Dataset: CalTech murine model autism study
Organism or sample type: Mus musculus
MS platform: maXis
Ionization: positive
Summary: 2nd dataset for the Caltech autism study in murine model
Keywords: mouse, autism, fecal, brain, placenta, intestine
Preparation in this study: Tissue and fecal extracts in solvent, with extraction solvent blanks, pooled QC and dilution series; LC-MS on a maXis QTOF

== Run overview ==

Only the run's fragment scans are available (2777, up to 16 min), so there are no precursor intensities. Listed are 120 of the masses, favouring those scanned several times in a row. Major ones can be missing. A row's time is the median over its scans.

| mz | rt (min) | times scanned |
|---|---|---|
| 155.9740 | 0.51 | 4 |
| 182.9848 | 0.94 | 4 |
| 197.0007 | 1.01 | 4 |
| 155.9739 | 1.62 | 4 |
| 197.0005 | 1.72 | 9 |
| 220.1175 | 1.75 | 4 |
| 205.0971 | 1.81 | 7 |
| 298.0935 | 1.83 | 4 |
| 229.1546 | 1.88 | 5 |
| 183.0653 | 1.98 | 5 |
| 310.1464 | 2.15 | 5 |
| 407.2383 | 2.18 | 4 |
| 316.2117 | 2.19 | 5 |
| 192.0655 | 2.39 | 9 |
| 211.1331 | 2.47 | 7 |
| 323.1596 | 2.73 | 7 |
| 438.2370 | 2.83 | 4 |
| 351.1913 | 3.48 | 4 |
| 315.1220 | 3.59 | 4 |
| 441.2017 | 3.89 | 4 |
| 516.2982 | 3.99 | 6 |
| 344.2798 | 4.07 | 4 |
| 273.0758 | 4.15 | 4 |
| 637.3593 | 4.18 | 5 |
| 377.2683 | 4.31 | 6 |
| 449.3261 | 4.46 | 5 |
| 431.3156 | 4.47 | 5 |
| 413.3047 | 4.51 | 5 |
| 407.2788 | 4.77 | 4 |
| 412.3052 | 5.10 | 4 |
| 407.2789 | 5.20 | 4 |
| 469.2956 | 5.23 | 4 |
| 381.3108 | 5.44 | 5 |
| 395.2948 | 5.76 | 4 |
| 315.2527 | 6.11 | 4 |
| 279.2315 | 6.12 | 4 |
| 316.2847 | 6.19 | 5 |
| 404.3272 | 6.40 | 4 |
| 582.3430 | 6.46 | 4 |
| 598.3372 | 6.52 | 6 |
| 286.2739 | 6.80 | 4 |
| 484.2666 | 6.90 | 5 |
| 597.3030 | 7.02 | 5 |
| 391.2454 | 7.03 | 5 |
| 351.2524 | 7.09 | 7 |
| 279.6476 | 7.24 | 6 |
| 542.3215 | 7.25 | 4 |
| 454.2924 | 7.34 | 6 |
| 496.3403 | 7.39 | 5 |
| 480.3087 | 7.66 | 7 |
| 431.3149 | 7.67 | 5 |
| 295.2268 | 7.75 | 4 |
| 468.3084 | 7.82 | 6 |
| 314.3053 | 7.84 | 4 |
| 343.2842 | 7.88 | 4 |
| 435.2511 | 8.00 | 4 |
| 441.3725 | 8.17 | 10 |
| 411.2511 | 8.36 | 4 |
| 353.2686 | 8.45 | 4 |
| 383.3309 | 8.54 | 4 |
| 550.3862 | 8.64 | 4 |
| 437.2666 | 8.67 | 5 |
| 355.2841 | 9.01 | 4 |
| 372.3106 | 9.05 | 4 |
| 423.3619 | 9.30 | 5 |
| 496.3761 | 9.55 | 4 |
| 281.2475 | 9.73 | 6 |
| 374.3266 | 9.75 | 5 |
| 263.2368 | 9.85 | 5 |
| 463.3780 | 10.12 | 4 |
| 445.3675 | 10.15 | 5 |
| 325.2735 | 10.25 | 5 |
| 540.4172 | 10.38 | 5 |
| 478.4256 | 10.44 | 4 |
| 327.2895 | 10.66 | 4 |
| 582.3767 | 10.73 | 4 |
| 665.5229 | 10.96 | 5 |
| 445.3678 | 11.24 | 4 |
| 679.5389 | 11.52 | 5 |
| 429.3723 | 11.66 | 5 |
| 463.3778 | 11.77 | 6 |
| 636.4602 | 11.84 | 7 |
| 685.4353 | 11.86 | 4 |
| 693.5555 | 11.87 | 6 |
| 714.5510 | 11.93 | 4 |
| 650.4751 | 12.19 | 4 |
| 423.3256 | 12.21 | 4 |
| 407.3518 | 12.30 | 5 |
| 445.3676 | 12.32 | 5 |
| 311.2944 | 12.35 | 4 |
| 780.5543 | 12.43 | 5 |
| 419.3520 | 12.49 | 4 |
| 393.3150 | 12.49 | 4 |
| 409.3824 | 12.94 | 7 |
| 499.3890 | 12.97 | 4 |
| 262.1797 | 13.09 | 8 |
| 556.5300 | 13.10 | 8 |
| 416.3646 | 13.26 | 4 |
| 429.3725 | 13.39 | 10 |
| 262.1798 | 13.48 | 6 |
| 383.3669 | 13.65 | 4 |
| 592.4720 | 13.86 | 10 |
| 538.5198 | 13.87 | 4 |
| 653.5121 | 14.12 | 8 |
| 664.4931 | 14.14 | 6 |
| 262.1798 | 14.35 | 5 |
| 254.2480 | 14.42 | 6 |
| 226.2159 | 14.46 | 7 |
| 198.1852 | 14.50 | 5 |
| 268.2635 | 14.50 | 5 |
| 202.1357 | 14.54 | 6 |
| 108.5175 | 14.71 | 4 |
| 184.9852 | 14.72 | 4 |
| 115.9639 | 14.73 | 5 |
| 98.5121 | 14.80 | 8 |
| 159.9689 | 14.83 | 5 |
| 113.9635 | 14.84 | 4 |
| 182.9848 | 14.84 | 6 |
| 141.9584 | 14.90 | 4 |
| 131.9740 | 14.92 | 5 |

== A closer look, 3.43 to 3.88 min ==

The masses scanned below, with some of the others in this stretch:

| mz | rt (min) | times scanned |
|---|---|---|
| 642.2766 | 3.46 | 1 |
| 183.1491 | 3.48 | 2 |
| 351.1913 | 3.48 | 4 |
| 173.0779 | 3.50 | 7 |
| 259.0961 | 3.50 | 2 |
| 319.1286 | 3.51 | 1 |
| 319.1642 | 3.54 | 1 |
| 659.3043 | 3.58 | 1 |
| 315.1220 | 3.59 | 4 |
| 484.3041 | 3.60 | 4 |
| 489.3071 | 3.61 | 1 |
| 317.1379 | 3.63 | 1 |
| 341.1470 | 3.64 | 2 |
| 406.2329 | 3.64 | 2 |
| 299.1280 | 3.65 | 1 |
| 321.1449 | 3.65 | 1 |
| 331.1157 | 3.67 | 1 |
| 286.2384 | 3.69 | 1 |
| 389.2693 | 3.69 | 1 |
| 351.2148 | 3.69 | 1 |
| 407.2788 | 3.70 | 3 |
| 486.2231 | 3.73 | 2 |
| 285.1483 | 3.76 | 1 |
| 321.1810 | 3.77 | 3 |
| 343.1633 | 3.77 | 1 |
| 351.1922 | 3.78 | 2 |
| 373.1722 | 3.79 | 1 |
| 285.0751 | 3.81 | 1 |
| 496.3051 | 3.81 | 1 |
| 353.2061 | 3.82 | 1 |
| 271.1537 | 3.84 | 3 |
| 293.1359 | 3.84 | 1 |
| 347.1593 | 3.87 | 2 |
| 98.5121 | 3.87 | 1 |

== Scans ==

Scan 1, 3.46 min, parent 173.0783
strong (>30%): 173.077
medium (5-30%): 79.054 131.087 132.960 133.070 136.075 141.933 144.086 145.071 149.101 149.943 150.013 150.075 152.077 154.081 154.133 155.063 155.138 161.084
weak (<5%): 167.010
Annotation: No confident formula. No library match.

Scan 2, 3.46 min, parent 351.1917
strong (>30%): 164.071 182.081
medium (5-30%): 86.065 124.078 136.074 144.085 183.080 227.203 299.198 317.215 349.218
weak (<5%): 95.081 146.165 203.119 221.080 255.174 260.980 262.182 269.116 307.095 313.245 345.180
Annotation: Tentative composition C18H27N2O5+. A better scan would help confirm this.
Fragment ions:
  m/z 221.080 C12H13O4+
  m/z 183.080 C13H11O+
  m/z 182.081 C9H12NO3+
  m/z 164.071 C9H10NO2+

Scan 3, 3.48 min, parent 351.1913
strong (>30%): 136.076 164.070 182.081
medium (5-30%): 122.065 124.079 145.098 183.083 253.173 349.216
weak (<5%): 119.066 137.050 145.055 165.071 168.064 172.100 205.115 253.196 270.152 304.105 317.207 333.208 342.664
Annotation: Likely formula C18H26N2O5 ([M+H]+, ion C18H27N2O5+). A better scan would help confirm this.
Fragment ions:
  m/z 182.081 C9H12NO3+
  m/z 164.070 C9H10NO2+
  m/z 145.098 C6H13N2O2+
  m/z 136.076 C8H10NO+

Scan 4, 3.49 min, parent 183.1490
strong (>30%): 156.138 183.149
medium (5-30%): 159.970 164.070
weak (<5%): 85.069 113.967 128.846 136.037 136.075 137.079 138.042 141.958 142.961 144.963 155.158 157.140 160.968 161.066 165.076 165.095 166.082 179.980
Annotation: Likely formula C10H18N2O ([M+H]+, ion C10H19N2O+). A better scan would help confirm this.
Fragment ions:
  m/z 183.149 precursor
  m/z 156.138 C9H18NO+ loss of HCN

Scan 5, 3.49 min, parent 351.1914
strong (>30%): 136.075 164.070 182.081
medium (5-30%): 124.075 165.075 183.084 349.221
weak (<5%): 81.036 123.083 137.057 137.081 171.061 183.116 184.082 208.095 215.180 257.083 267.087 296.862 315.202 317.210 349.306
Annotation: Likely formula C18H26N2O5 ([M+H]+, ion C18H27N2O5+). A better scan would help confirm this.
Fragment ions:
  m/z 182.081 C9H12NO3+
  m/z 164.070 C9H10NO2+
  m/z 136.075 C8H10NO+
  m/z 124.075 C7H10NO+

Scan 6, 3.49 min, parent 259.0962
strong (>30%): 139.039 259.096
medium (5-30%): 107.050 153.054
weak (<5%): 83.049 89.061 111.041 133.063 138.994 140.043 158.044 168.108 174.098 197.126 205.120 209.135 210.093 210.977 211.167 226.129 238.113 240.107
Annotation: Likely formula C15H14O4 ([M+H]+, ion C15H15O4+). A better scan would help confirm this.
Fragment ions:
  m/z 259.096 precursor
  m/z 153.054 C8H9O3+
  m/z 139.039 C7H7O3+
  m/z 107.050 C7H7O+
Chance of each structure for C15H14O4 [M+H]+:
  5'-Hydroxyequol, Oc1ccc(C2COc3cc(O)cc(O)c3C2)cc1: 0.12
  Apigeniflavan, Oc1ccc(C2CCc3c(O)cc(O)cc3O2)cc1: 0.04
  Epidistenin, Oc1cc(O)c2c(c1)OC(c1ccccc1)C(O)C2: 0.04
  not listed: 0.80

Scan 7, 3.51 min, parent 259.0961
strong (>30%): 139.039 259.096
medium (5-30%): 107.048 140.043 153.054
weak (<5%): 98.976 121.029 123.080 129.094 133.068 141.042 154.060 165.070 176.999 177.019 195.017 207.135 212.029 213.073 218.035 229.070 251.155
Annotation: Likely formula C15H14O4 ([M+H]+, ion C15H15O4+). A better scan would help confirm this.
Fragment ions:
  m/z 259.096 precursor
  m/z 153.054 C8H9O3+
  m/z 139.039 C7H7O3+
Chance of each structure for C15H14O4 [M+H]+:
  5'-Hydroxyequol, Oc1ccc(C2COc3cc(O)cc(O)c3C2)cc1: 0.12
  Apigeniflavan, Oc1ccc(C2CCc3c(O)cc(O)cc3O2)cc1: 0.04
  Epidistenin, Oc1cc(O)c2c(c1)OC(c1ccccc1)C(O)C2: 0.04
  not listed: 0.80

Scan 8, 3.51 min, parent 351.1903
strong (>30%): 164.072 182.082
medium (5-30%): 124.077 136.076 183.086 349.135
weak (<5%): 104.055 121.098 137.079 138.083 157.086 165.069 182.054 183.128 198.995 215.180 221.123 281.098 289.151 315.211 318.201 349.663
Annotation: Tentative composition C18H27N2O5+. A better scan would help confirm this.
Fragment ions:
  m/z 215.180 C16H23+
  m/z 182.082 C9H12NO3+
  m/z 165.069 C13H9+
  m/z 136.076 C8H10NO+

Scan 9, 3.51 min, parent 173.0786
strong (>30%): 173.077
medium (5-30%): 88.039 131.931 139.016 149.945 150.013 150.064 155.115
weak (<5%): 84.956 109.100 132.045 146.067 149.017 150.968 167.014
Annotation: Mass differences fit HCN to 146.067. No confident formula. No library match.

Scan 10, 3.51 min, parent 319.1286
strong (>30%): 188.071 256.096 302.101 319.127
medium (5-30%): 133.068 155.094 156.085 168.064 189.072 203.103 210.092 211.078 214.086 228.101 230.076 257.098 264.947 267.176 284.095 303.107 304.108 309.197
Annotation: Tentative composition C16H19N2O5+.

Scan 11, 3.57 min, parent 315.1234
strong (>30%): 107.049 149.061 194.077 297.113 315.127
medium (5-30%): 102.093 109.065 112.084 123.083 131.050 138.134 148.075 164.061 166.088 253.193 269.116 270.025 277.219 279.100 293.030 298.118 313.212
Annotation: Mass differences fit H2O to 297.113. By mass alone: 109.065 C7H9O+, 107.049 C7H7O+. No confident formula. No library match.

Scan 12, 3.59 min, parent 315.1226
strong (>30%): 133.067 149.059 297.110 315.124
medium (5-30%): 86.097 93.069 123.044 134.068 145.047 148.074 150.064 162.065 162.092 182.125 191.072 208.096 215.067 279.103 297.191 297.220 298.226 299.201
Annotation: By mass alone: 123.044 C7H7O2+, 86.097 C5H12N+. No confident formula. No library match.

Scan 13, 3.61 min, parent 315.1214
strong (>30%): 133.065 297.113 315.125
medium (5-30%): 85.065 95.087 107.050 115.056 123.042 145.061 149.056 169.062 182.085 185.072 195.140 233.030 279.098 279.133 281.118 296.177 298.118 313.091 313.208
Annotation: Candidate ion formulas, none certain: C18H19O5+ 0.73. The first would be C18H18O5 as [M+H]+. If C18H19O5+: assigned ions: 297.113 C18H17O4+, 133.065 C9H9O+, 107.050 C7H7O+, 85.065 C5H9O+. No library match.

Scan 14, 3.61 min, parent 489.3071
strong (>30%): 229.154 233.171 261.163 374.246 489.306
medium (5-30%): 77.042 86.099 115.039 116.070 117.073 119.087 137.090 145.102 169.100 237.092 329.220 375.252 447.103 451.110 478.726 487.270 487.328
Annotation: Tentative composition C26H41N4O5+.

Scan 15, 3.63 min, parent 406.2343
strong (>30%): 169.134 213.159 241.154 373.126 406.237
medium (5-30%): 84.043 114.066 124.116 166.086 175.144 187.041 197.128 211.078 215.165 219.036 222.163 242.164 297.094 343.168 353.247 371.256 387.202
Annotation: By mass alone: 169.134 C9H17N2O+, 166.086 C9H12NO2+, 114.066 C4H8N3O+. No confident formula. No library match.

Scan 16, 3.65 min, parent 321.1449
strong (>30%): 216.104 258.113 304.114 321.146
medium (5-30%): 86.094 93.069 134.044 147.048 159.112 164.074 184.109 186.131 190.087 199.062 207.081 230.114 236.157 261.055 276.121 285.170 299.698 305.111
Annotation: Tentative composition C16H21N2O5+. A better scan would help confirm this.

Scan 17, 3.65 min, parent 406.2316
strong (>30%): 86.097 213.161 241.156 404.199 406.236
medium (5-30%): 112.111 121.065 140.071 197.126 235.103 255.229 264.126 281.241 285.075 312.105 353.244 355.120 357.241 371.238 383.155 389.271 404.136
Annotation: By mass alone: 121.065 C8H9O+, 86.097 C5H12N+. Possible markers: 86.097 (leucine or isoleucine immonium). No confident formula. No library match.

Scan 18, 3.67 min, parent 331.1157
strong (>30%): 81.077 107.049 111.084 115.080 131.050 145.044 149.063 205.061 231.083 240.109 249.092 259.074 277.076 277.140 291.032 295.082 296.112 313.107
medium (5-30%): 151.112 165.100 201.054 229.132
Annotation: By mass alone: 151.112 C10H15O+, 107.049 C7H7O+. No confident formula. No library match.

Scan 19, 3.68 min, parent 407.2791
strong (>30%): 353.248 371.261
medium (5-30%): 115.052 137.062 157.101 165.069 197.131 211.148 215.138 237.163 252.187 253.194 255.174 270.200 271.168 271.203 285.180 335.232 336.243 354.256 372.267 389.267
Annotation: Likely formula C24H38O5 ([M+H]+, ion C24H39O5+).

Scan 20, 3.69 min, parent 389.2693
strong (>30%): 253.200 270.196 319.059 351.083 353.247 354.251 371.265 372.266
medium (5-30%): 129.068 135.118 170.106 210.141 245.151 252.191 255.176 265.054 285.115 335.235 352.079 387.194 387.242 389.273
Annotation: The ion is C24H37O4+. A better scan would help confirm this. Some main peaks are unassigned, so the spectrum may be mixed.

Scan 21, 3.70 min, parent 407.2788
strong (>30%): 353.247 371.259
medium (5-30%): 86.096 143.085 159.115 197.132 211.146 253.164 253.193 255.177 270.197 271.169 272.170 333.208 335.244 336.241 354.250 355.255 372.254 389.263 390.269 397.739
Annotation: Likely formula C24H38O5 ([M+H]+, ion C24H39O5+).

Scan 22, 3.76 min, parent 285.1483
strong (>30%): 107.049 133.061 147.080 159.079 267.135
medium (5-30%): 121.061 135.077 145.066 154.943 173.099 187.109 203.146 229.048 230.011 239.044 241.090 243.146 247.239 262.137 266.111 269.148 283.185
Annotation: The ion is C18H21O3+. Some main peaks are unassigned, so the spectrum may be mixed.

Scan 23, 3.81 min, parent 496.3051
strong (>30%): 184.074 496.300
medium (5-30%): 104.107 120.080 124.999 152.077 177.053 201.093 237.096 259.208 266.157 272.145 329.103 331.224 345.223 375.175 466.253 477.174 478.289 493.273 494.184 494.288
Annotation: Tentative composition C23H47NO8P+. A better scan would help confirm this.
Fragment ions:
  m/z 496.300 precursor
  m/z 184.074 C5H15NO4P+
  m/z 124.999 C2H6O4P+
  m/z 104.107 C5H14NO+

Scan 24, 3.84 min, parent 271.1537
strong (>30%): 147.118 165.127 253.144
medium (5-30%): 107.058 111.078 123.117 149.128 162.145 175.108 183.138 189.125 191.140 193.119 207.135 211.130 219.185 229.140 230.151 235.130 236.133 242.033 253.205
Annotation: Tentative composition C14H23O5+. A better scan would help confirm this.
Fragment ions:
  m/z 253.144 C14H21O4+ loss of H2O
  m/z 183.138 C11H19O2+ loss of C3H4O3
  m/z 165.127 C11H17O+
  m/z 123.117 C9H15+

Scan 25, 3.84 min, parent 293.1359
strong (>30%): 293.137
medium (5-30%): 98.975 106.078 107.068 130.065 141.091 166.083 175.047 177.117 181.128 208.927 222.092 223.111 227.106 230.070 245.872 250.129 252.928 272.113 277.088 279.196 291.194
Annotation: Tentative composition C14H22NaO5+. Another ion of the same compound would help confirm this.

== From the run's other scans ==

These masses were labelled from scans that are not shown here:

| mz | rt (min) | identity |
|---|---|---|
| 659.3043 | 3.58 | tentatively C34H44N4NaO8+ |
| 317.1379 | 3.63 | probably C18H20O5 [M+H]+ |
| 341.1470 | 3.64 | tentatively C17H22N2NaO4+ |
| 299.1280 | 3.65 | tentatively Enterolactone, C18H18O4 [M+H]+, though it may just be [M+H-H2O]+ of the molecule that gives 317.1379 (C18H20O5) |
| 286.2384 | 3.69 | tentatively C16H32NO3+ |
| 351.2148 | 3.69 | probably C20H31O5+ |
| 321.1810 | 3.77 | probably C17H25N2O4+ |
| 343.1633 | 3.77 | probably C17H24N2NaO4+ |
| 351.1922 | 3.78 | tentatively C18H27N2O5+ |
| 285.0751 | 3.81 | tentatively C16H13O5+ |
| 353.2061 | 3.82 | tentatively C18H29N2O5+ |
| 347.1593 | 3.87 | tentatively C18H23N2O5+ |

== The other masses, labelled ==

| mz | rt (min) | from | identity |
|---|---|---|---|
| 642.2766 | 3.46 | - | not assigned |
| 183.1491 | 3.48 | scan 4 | probably C10H18N2O [M+H]+ |
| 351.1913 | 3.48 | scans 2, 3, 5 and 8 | probably C18H26N2O5 [M+H]+ |
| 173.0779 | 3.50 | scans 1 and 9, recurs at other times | not assigned (perhaps background, or a peak's tail) |
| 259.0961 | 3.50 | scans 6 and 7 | probably C15H14O4 [M+H]+ |
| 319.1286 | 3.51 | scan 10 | tentatively C16H19N2O5+ |
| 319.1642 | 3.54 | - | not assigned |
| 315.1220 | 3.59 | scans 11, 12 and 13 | not assigned |
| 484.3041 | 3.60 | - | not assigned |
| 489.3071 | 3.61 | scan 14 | tentatively C26H41N4O5+ |
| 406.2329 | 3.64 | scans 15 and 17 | not assigned |
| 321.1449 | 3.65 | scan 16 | tentatively C16H21N2O5+ |
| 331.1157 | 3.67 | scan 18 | not assigned |
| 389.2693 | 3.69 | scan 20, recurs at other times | probably C24H37O4+ (the spectrum may be mixed) (perhaps background, or a peak's tail) |
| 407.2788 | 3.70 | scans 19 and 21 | probably C24H38O5 [M+H]+ |
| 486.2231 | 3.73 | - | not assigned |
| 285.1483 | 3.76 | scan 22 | probably C18H21O3+ (the spectrum may be mixed) |
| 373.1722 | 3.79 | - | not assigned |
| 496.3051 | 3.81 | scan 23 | tentatively C23H47NO8P+ |
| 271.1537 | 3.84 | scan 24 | tentatively C14H23O5+ |
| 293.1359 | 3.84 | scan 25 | tentatively C14H22NaO5+ |
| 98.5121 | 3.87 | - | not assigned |